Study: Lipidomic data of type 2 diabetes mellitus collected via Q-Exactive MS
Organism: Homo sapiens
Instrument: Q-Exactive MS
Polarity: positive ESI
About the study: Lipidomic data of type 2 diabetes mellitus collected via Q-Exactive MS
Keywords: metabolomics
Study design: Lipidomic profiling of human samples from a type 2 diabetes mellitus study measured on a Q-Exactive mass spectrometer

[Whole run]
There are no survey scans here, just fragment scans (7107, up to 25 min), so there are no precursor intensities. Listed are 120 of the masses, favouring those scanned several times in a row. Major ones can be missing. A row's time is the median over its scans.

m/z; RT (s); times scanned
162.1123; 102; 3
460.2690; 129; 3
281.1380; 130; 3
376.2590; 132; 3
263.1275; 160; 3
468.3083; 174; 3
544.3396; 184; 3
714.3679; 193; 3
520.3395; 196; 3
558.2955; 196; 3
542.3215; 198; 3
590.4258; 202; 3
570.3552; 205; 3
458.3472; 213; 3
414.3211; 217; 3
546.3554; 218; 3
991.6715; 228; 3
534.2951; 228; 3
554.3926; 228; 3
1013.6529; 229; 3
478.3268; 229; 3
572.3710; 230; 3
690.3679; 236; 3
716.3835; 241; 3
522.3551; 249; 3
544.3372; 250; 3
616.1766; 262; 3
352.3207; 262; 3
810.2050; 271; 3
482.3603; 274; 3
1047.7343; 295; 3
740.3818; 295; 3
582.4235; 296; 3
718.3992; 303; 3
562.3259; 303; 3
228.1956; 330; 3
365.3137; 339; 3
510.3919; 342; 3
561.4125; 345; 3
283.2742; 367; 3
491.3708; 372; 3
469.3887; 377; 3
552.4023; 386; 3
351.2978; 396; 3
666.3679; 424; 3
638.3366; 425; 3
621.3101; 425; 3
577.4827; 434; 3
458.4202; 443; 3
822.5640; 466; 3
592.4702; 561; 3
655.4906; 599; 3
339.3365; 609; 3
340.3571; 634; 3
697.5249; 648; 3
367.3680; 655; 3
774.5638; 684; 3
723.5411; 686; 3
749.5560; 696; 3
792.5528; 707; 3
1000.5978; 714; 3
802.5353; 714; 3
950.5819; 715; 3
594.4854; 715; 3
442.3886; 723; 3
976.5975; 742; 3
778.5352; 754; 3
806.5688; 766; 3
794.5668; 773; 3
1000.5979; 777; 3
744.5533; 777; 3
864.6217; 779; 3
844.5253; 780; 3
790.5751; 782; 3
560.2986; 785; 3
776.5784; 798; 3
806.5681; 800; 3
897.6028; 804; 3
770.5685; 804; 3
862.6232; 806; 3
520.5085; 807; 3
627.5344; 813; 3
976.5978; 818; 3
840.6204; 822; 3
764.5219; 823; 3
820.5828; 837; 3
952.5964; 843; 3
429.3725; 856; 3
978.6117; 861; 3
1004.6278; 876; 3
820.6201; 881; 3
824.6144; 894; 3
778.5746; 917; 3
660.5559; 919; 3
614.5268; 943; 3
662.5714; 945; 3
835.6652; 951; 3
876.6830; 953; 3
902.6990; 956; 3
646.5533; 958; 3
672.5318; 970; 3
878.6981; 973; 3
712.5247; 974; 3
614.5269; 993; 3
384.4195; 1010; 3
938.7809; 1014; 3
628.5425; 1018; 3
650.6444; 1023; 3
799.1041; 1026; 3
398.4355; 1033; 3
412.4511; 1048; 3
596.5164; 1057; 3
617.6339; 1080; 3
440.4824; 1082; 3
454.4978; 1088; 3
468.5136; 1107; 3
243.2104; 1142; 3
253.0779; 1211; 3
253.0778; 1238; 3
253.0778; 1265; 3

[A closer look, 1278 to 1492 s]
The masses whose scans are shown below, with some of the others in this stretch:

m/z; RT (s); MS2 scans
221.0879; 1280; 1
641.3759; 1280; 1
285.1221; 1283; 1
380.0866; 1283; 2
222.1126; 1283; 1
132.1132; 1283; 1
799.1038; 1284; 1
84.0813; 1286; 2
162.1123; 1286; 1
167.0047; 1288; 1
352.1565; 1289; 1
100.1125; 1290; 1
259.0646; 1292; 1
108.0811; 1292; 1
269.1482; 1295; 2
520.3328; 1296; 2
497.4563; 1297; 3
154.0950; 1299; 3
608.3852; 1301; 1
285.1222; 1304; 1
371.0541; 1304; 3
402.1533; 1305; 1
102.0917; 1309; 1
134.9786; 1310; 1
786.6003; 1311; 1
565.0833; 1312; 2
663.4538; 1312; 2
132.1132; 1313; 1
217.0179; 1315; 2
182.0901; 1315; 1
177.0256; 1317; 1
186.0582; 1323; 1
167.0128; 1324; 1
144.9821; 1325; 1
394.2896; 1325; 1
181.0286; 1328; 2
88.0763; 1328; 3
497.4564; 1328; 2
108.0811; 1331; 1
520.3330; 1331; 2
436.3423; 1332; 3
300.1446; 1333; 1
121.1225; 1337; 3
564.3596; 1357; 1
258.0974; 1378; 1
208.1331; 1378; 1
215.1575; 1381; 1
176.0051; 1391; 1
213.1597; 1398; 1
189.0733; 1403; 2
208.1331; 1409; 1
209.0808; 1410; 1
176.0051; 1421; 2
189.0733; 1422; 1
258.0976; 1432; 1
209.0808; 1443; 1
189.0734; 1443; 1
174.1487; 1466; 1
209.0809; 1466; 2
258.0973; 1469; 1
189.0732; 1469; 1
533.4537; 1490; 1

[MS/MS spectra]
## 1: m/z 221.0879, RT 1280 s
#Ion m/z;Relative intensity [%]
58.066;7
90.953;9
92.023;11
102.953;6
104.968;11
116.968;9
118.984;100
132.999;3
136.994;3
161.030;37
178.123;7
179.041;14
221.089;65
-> Losses from the precursor: C3H6 to 179.041. No confident formula. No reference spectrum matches.

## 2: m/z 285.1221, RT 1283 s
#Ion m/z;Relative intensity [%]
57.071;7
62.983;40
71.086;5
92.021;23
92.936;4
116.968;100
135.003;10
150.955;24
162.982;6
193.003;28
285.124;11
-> By mass alone: 71.086 C5H11+, 57.071 C4H9+. No confident formula. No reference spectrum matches.

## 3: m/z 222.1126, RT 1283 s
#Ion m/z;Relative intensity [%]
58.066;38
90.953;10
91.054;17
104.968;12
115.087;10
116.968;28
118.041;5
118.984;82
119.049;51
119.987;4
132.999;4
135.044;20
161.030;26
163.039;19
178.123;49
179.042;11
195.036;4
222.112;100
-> Likely formula C12H15NO3 ([M+H]+, ion C12H16NO3+).
Peak assignments: m/z 58.066 C3H8N+ | m/z 91.054 C7H7+ | m/z 119.049 C8H7O+ | m/z 135.044 C8H7O2+ | m/z 163.039 C9H7O3+ | m/z 178.123 C11H16NO+ | m/z 222.112 C12H16NO3+ (precursor)

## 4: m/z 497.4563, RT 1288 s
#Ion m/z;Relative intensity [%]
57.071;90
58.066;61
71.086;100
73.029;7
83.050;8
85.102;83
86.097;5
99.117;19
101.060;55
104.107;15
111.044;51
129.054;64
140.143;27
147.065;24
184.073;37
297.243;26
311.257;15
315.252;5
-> By mass alone: 140.143 C9H18N+, 129.054 C6H9O3+, 111.044 C6H7O2+, 104.107 C5H14NO+, 101.060 C5H9O2+, 99.117 C7H15+, 85.102 C6H13+, 83.050 C5H7O+, 73.029 C3H5O2+, 71.086 C5H11+. No confident formula. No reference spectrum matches.

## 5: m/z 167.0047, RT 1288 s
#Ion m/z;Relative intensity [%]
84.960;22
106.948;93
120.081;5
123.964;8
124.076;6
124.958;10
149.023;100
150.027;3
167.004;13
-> Probably not a sample metabolite as such: calcium adduct ion, CaC3H11O3S+.

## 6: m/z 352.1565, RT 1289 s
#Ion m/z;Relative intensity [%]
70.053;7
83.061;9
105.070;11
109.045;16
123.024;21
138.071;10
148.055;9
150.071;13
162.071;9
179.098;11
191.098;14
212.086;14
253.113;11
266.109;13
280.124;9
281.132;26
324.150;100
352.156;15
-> By mass alone: 105.070 C8H9+, 83.061 C4H7N2+. No confident formula. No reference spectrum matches.

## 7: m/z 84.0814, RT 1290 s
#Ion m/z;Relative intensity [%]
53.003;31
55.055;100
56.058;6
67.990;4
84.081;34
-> Best ion formula, uncertain: C5H10N+.
Peak assignments: m/z 55.055 C4H7+ | m/z 84.081 C5H10N+ (precursor)

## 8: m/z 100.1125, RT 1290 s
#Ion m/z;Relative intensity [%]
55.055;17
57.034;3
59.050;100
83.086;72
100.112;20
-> Ion formula C6H14N+; adduct and structure open.

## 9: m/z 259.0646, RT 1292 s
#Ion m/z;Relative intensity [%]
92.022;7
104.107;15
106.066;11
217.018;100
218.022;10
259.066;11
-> Losses from the precursor: C3H6 to 217.018. By mass alone: 106.066 C7H8N+. Formula candidates: C12H11N4OS+, score 0.41. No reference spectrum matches.

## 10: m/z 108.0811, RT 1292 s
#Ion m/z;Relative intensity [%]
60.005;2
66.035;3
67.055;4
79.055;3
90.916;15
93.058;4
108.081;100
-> Likely formula C7H9N ([M+H]+, ion C7H10N+).

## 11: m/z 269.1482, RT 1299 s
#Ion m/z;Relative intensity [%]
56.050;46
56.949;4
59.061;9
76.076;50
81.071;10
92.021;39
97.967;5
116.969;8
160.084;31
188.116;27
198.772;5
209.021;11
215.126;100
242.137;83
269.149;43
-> By mass alone: 81.071 C6H9+, 76.076 C3H10NO+. No confident formula. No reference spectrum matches.

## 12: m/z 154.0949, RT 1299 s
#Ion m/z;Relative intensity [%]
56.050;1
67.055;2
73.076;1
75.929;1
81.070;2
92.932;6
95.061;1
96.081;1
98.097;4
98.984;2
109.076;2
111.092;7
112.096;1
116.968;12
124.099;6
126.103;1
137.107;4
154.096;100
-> Ion formula C5H13N3NaO+; adduct and structure open. Another ion of the same compound would help confirm this.

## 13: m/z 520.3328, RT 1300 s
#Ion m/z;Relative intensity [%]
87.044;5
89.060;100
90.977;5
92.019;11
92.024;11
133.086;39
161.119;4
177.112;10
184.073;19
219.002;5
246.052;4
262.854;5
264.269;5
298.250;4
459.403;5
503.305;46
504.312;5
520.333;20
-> Tentatively undecaethylene glycol, OCCOCCOCCOCCOCCOCCOCCOCCOCCOCCOCCO (C22H46O12, [M+NH4]+). Likely class: Organooxygen compounds. A better scan would help confirm this.
Peak assignments: m/z 87.044 C4H7O2+ | m/z 89.060 C4H9O2+ | m/z 133.086 C6H13O3+ | m/z 177.112 C8H17O4+ | m/z 264.269 C18H34N+ | m/z 520.333 C22H50NO12+ (precursor)
Candidates for C22H46O12 [M+NH4]+, with the chance of each: undecaethylene glycol, OCCOCCOCCOCCOCCOCCOCCOCCOCCOCCOCCO 55% | not listed 45%

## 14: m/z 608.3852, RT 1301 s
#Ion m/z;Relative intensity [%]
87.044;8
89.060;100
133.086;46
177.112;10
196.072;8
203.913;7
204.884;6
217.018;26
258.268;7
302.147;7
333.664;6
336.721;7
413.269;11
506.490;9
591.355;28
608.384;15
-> Likely HO-PEG13-OH, OCCOCCOCCOCCOCCOCCOCCOCCOCCOCCOCCOCCOCCO or a close isomer (C26H54O14, [M+NH4]+). Likely class: Organooxygen compounds.
Peak assignments: m/z 87.044 C4H7O2+ | m/z 89.060 C4H9O2+ | m/z 133.086 C6H13O3+ | m/z 177.112 C8H17O4+ | m/z 608.384 C26H58NO14+ (precursor)
Candidates for C26H54O14 [M+NH4]+, with the chance of each: HO-PEG13-OH, OCCOCCOCCOCCOCCOCCOCCOCCOCCOCCOCCOCCOCCO 35% | not listed 65%

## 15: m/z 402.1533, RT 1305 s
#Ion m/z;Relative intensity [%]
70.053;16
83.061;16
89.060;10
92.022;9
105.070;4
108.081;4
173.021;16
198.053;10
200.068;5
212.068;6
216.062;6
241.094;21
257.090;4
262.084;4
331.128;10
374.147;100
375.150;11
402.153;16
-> By mass alone: 89.060 C4H9O2+, 83.061 C4H7N2+. No confident formula. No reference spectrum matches.

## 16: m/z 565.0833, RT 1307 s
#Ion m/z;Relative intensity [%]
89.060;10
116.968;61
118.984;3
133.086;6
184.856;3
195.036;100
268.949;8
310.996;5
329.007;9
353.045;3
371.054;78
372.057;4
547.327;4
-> By mass alone: 133.086 C6H13O3+, 89.060 C4H9O2+. No confident formula. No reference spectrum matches.

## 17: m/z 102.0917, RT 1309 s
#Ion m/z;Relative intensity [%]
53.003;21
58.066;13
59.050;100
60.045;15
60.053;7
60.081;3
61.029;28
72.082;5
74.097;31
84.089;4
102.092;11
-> Best ion formula, uncertain: C5H12NO+.
Peak assignments: m/z 58.066 C3H8N+ | m/z 59.050 C3H7O+ | m/z 60.045 C2H6NO+ | m/z 72.082 C4H10N+ | m/z 74.097 C4H12N+ | m/z 102.092 C5H12NO+ (precursor)

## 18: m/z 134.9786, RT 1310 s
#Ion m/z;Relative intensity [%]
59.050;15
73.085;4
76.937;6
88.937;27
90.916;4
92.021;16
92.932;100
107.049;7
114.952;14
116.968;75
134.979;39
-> Likely inorganic or metal-containing ion.

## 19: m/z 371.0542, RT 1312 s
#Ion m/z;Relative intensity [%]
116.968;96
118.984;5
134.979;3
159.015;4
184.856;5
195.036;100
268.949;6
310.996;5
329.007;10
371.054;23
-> Likely metal adduct ion.

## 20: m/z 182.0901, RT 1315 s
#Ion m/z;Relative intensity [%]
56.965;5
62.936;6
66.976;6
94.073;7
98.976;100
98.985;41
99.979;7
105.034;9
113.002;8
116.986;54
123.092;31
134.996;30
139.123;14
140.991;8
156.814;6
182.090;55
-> No confident formula. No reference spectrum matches.

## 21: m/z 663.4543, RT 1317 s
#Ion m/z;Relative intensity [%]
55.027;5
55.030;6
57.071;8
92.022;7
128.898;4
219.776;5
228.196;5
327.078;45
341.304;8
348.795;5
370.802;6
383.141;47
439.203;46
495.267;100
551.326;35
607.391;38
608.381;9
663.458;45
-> Likely Tris(2,4-di-tert-butylphenyl)phosphate, CC(C)(C)c1ccc(OP(=O)(Oc2ccc(C(C)(C)C)cc2C(C)(C)C)Oc2ccc(C(C)(C)C)cc2C(C)(C)C)c(C(C)(C)C)c1 or a close isomer (C42H63O4P, [M+H]+). Likely class: Organic phosphoric acids and derivatives.
Peak assignments: m/z 57.071 C4H9+ | m/z 327.078 C18H16O4P+ | m/z 383.141 C22H24O4P+ | m/z 495.267 C30H40O4P+ | m/z 607.391 C38H56O4P+ | m/z 663.458 C42H64O4P+ (precursor)
Candidates for C42H63O4P [M+H]+, with the chance of each: Tris(2,4-di-tert-butylphenyl)phosphate, CC(C)(C)c1ccc(OP(=O)(Oc2ccc(C(C)(C)C)cc2C(C)(C)C)Oc2ccc(C(C)(C)C)cc2C(C)(C)C)c(C(C)(C)C)c1 47% | tris(3,5-ditert-butylphenyl) phosphate, CC(C)(C)c1cc(OP(=O)(Oc2cc(C(C)(C)C)cc(C(C)(C)C)c2)Oc2cc(C(C)(C)C)cc(C(C)(C)C)c2)cc(C(C)(C)C)c1 5% | tris[2-(2,4,4-trimethylpentan-2-yl)phenyl] phosphate, CC(C)(C)CC(C)(C)c1ccccc1OP(=O)(Oc1ccccc1C(C)(C)CC(C)(C)C)Oc1ccccc1C(C)(C)CC(C)(C)C 5% | not listed 43%

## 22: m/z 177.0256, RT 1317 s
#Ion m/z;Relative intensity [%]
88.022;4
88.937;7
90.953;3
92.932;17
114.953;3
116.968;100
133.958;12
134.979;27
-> Likely inorganic or metal-containing ion.

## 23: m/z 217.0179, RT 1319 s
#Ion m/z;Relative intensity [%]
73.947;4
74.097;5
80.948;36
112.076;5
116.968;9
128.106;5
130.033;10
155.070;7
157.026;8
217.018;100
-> Likely inorganic or metal-containing ion. A better scan would help confirm this.

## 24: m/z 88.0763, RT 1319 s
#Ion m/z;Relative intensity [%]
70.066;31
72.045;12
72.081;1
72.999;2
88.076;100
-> Likely formula C4H9NO ([M+H]+, ion C4H10NO+).
Peak assignments: m/z 70.066 C4H8N+ | m/z 72.045 C3H6NO+ | m/z 88.076 C4H10NO+ (precursor)

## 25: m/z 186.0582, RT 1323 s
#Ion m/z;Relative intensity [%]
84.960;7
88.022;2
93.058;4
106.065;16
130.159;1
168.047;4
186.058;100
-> Best ion formula, uncertain: C8H12NO2S+.
Peak assignments: m/z 88.022 C3H6NS+ | m/z 93.058 C6H7N+• | m/z 106.065 C7H8N+ | m/z 168.047 C8H10NOS+ | m/z 186.058 C8H12NO2S+ (precursor)

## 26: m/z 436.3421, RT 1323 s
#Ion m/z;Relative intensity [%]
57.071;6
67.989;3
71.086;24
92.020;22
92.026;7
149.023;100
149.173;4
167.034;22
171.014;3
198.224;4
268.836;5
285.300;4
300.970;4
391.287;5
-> Likely formula C26H42O4 ([M+NH4]+, ion C26H46NO4+). Likely class: Benzene and substituted derivatives.
Peak assignments: m/z 57.071 C4H9+ | m/z 71.086 C5H11+ | m/z 149.023 C8H5O3+ | m/z 167.034 C8H7O4+
Candidates for C26H42O4 [M+NH4]+, with the chance of each: Dinonyl phthalate, CCCCCCCCCOC(=O)c1ccccc1C(=O)OCCCCCCCCC 11% | Octyl decyl phthalate, CCCCCCCCCCOC(=O)c1ccccc1C(=O)OCCCCCCCC 5% | 1-O-heptyl 2-O-undecyl benzene-1,2-dicarboxylate, CCCCCCCCCCCOC(=O)c1ccccc1C(=O)OCCCCCCC 4% | bis(2-ethylheptyl) benzene-1,2-dicarboxylate, CCCCCC(CC)COC(=O)c1ccccc1C(=O)OCC(CC)CCCCC 3% | not listed 77%

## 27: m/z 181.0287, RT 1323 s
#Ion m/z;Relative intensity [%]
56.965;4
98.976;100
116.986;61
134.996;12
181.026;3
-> Likely inorganic or metal-containing ion.

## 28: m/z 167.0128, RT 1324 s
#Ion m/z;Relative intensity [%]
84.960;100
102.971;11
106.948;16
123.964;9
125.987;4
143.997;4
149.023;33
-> Likely inorganic or metal-containing ion.

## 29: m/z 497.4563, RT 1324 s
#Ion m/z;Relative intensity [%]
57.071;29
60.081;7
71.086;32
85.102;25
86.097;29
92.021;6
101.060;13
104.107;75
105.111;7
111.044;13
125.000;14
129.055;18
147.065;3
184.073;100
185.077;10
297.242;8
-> By mass alone: 129.055 C6H9O3+, 111.044 C6H7O2+, 104.107 C5H14NO+, 101.060 C5H9O2+, 86.097 C5H12N+, 85.102 C6H13+, 71.086 C5H11+, 60.081 C3H10N+. Often a marker: 104.107 (choline); isomers are possible. No confident formula. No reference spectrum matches.

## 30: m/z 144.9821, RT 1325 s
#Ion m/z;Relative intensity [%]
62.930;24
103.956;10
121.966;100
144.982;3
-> Likely inorganic or metal-containing ion.

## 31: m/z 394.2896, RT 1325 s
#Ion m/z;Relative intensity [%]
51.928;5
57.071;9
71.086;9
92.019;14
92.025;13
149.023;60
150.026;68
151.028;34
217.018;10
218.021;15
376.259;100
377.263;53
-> By mass alone: 149.023 C8H5O3+, 92.025 C4H2N3+, 71.086 C5H11+. Often a marker: 149.023 (phthalate); isomers are possible. No confident formula. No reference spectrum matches.

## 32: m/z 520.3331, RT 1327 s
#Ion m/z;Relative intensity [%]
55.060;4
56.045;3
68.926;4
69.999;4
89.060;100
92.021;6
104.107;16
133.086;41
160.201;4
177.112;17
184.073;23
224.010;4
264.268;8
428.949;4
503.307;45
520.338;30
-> Likely undecaethylene glycol, OCCOCCOCCOCCOCCOCCOCCOCCOCCOCCOCCO or a close isomer (C22H46O12, [M+NH4]+). Likely class: Organooxygen compounds.
Peak assignments: m/z 89.060 C4H9O2+ | m/z 133.086 C6H13O3+ | m/z 177.112 C8H17O4+ | m/z 503.307 C22H47O12+ | m/z 520.338 C22H50NO12+ (precursor)
Candidates for C22H46O12 [M+NH4]+, with the chance of each: undecaethylene glycol, OCCOCCOCCOCCOCCOCCOCCOCCOCCOCCOCCO 30% | not listed 70%

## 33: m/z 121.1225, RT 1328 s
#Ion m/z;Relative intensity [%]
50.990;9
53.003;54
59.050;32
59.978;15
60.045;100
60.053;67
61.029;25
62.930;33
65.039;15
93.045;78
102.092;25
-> No confident formula. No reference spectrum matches.

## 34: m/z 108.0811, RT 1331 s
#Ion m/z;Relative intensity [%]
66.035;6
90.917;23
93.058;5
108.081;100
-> Ion formula C7H10N+; adduct and structure open. A better scan would help confirm this.

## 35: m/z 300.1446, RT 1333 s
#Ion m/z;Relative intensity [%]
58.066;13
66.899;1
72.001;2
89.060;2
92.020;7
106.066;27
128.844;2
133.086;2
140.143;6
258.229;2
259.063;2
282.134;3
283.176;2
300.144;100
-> By mass alone: 140.143 C9H18N+, 133.086 C6H13O3+, 106.066 C7H8N+, 89.060 C4H9O2+. No confident formula. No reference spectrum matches.

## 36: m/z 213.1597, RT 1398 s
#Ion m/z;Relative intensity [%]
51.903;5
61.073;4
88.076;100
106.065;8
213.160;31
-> Likely formula C11H20N2O2 ([M+H]+, ion C11H21N2O2+).
Peak assignments: m/z 88.076 C4H10NO+ | m/z 106.065 C7H8N+ | m/z 213.160 C11H21N2O2+ (precursor)

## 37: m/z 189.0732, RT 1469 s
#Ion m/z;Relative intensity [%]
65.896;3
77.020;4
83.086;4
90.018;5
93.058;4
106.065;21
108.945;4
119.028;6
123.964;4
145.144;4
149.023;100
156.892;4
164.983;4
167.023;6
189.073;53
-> No confident formula. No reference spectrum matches.

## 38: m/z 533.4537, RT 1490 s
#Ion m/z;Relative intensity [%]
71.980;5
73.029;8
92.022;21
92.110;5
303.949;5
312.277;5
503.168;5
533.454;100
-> Ion formula C32H62NaO4+; adduct and structure open. Another ion of the same compound would help confirm this.

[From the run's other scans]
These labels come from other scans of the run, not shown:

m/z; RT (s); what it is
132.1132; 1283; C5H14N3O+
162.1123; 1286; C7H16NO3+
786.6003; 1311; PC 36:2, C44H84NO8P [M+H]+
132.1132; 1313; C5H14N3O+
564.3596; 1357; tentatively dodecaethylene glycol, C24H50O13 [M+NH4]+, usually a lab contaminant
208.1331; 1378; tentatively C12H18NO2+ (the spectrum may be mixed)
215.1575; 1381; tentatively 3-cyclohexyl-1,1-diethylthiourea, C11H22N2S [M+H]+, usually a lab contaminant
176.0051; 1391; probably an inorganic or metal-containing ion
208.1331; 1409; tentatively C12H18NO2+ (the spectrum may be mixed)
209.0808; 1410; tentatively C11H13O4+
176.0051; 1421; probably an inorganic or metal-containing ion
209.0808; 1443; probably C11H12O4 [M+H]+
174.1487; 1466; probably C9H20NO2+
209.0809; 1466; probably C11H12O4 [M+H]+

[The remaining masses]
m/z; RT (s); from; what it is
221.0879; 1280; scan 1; unknown
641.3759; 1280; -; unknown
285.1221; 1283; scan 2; unknown
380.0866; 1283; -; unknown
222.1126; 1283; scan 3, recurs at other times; probably C12H15NO3 [M+H]+ (perhaps background, or a peak's tail)
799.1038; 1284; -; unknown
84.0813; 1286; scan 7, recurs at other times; tentatively C5H10N+ (perhaps background, or a peak's tail)
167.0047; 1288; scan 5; probably a calcium adduct ion
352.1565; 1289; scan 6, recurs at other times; unknown (perhaps background, or a peak's tail)
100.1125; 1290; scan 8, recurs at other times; probably C6H14N+ (perhaps background, or a peak's tail)
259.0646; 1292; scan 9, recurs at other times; unknown (perhaps background, or a peak's tail)
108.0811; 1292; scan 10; probably C7H9N [M+H]+
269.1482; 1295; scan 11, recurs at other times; unknown (perhaps background, or a peak's tail)
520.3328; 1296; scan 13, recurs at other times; tentatively undecaethylene glycol, C22H46O12 [M+NH4]+, usually a lab contaminant (perhaps background, or a peak's tail)
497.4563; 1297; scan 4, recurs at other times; unknown (perhaps background, or a peak's tail)
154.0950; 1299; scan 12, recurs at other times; probably C5H13N3NaO+ (perhaps background, or a peak's tail)
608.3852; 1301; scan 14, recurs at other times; likely HO-PEG13-OH or an isomer, C26H54O14 [M+NH4]+, usually a lab contaminant (perhaps background, or a peak's tail)
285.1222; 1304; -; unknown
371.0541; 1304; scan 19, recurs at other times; probably a metal adduct ion (perhaps background, or a peak's tail)
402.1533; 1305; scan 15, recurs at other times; unknown (perhaps background, or a peak's tail)
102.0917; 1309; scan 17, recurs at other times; tentatively C5H12NO+ (perhaps background, or a peak's tail)
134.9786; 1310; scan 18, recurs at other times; probably an inorganic or metal-containing ion (perhaps background, or a peak's tail)
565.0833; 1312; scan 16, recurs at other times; unknown (perhaps background, or a peak's tail)
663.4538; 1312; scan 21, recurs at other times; likely Tris(2,4-di-tert-butylphenyl)phosphate or an isomer, C42H63O4P [M+H]+, usually a lab contaminant (perhaps background, or a peak's tail)
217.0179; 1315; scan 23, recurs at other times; probably an inorganic or metal-containing ion (perhaps background, or a peak's tail)
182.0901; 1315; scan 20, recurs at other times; unknown (perhaps background, or a peak's tail)
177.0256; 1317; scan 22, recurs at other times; probably an inorganic or metal-containing ion (perhaps background, or a peak's tail)
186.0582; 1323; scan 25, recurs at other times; tentatively C8H12NO2S+ (perhaps background, or a peak's tail)
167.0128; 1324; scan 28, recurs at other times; probably an inorganic or metal-containing ion (perhaps background, or a peak's tail)
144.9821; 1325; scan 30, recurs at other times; probably an inorganic or metal-containing ion (perhaps background, or a peak's tail)
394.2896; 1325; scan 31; unknown
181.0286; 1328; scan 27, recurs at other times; probably an inorganic or metal-containing ion (perhaps background, or a peak's tail)
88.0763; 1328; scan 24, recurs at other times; probably C4H9NO [M+H]+ (perhaps background, or a peak's tail)
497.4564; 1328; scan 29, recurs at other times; unknown (perhaps background, or a peak's tail)
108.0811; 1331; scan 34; probably C7H10N+
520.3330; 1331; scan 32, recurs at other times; likely undecaethylene glycol or an isomer, C22H46O12 [M+NH4]+, usually a lab contaminant (perhaps background, or a peak's tail)
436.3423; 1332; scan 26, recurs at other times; probably C26H42O4 [M+NH4]+ (perhaps background, or a peak's tail)
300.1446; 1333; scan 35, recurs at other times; unknown (perhaps background, or a peak's tail)
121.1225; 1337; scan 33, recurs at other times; unknown (perhaps background, or a peak's tail)
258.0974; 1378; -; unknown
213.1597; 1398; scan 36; probably C11H20N2O2 [M+H]+
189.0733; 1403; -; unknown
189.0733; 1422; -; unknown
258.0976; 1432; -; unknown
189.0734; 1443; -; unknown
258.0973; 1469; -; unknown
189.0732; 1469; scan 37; unknown
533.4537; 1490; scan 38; probably C32H62NaO4+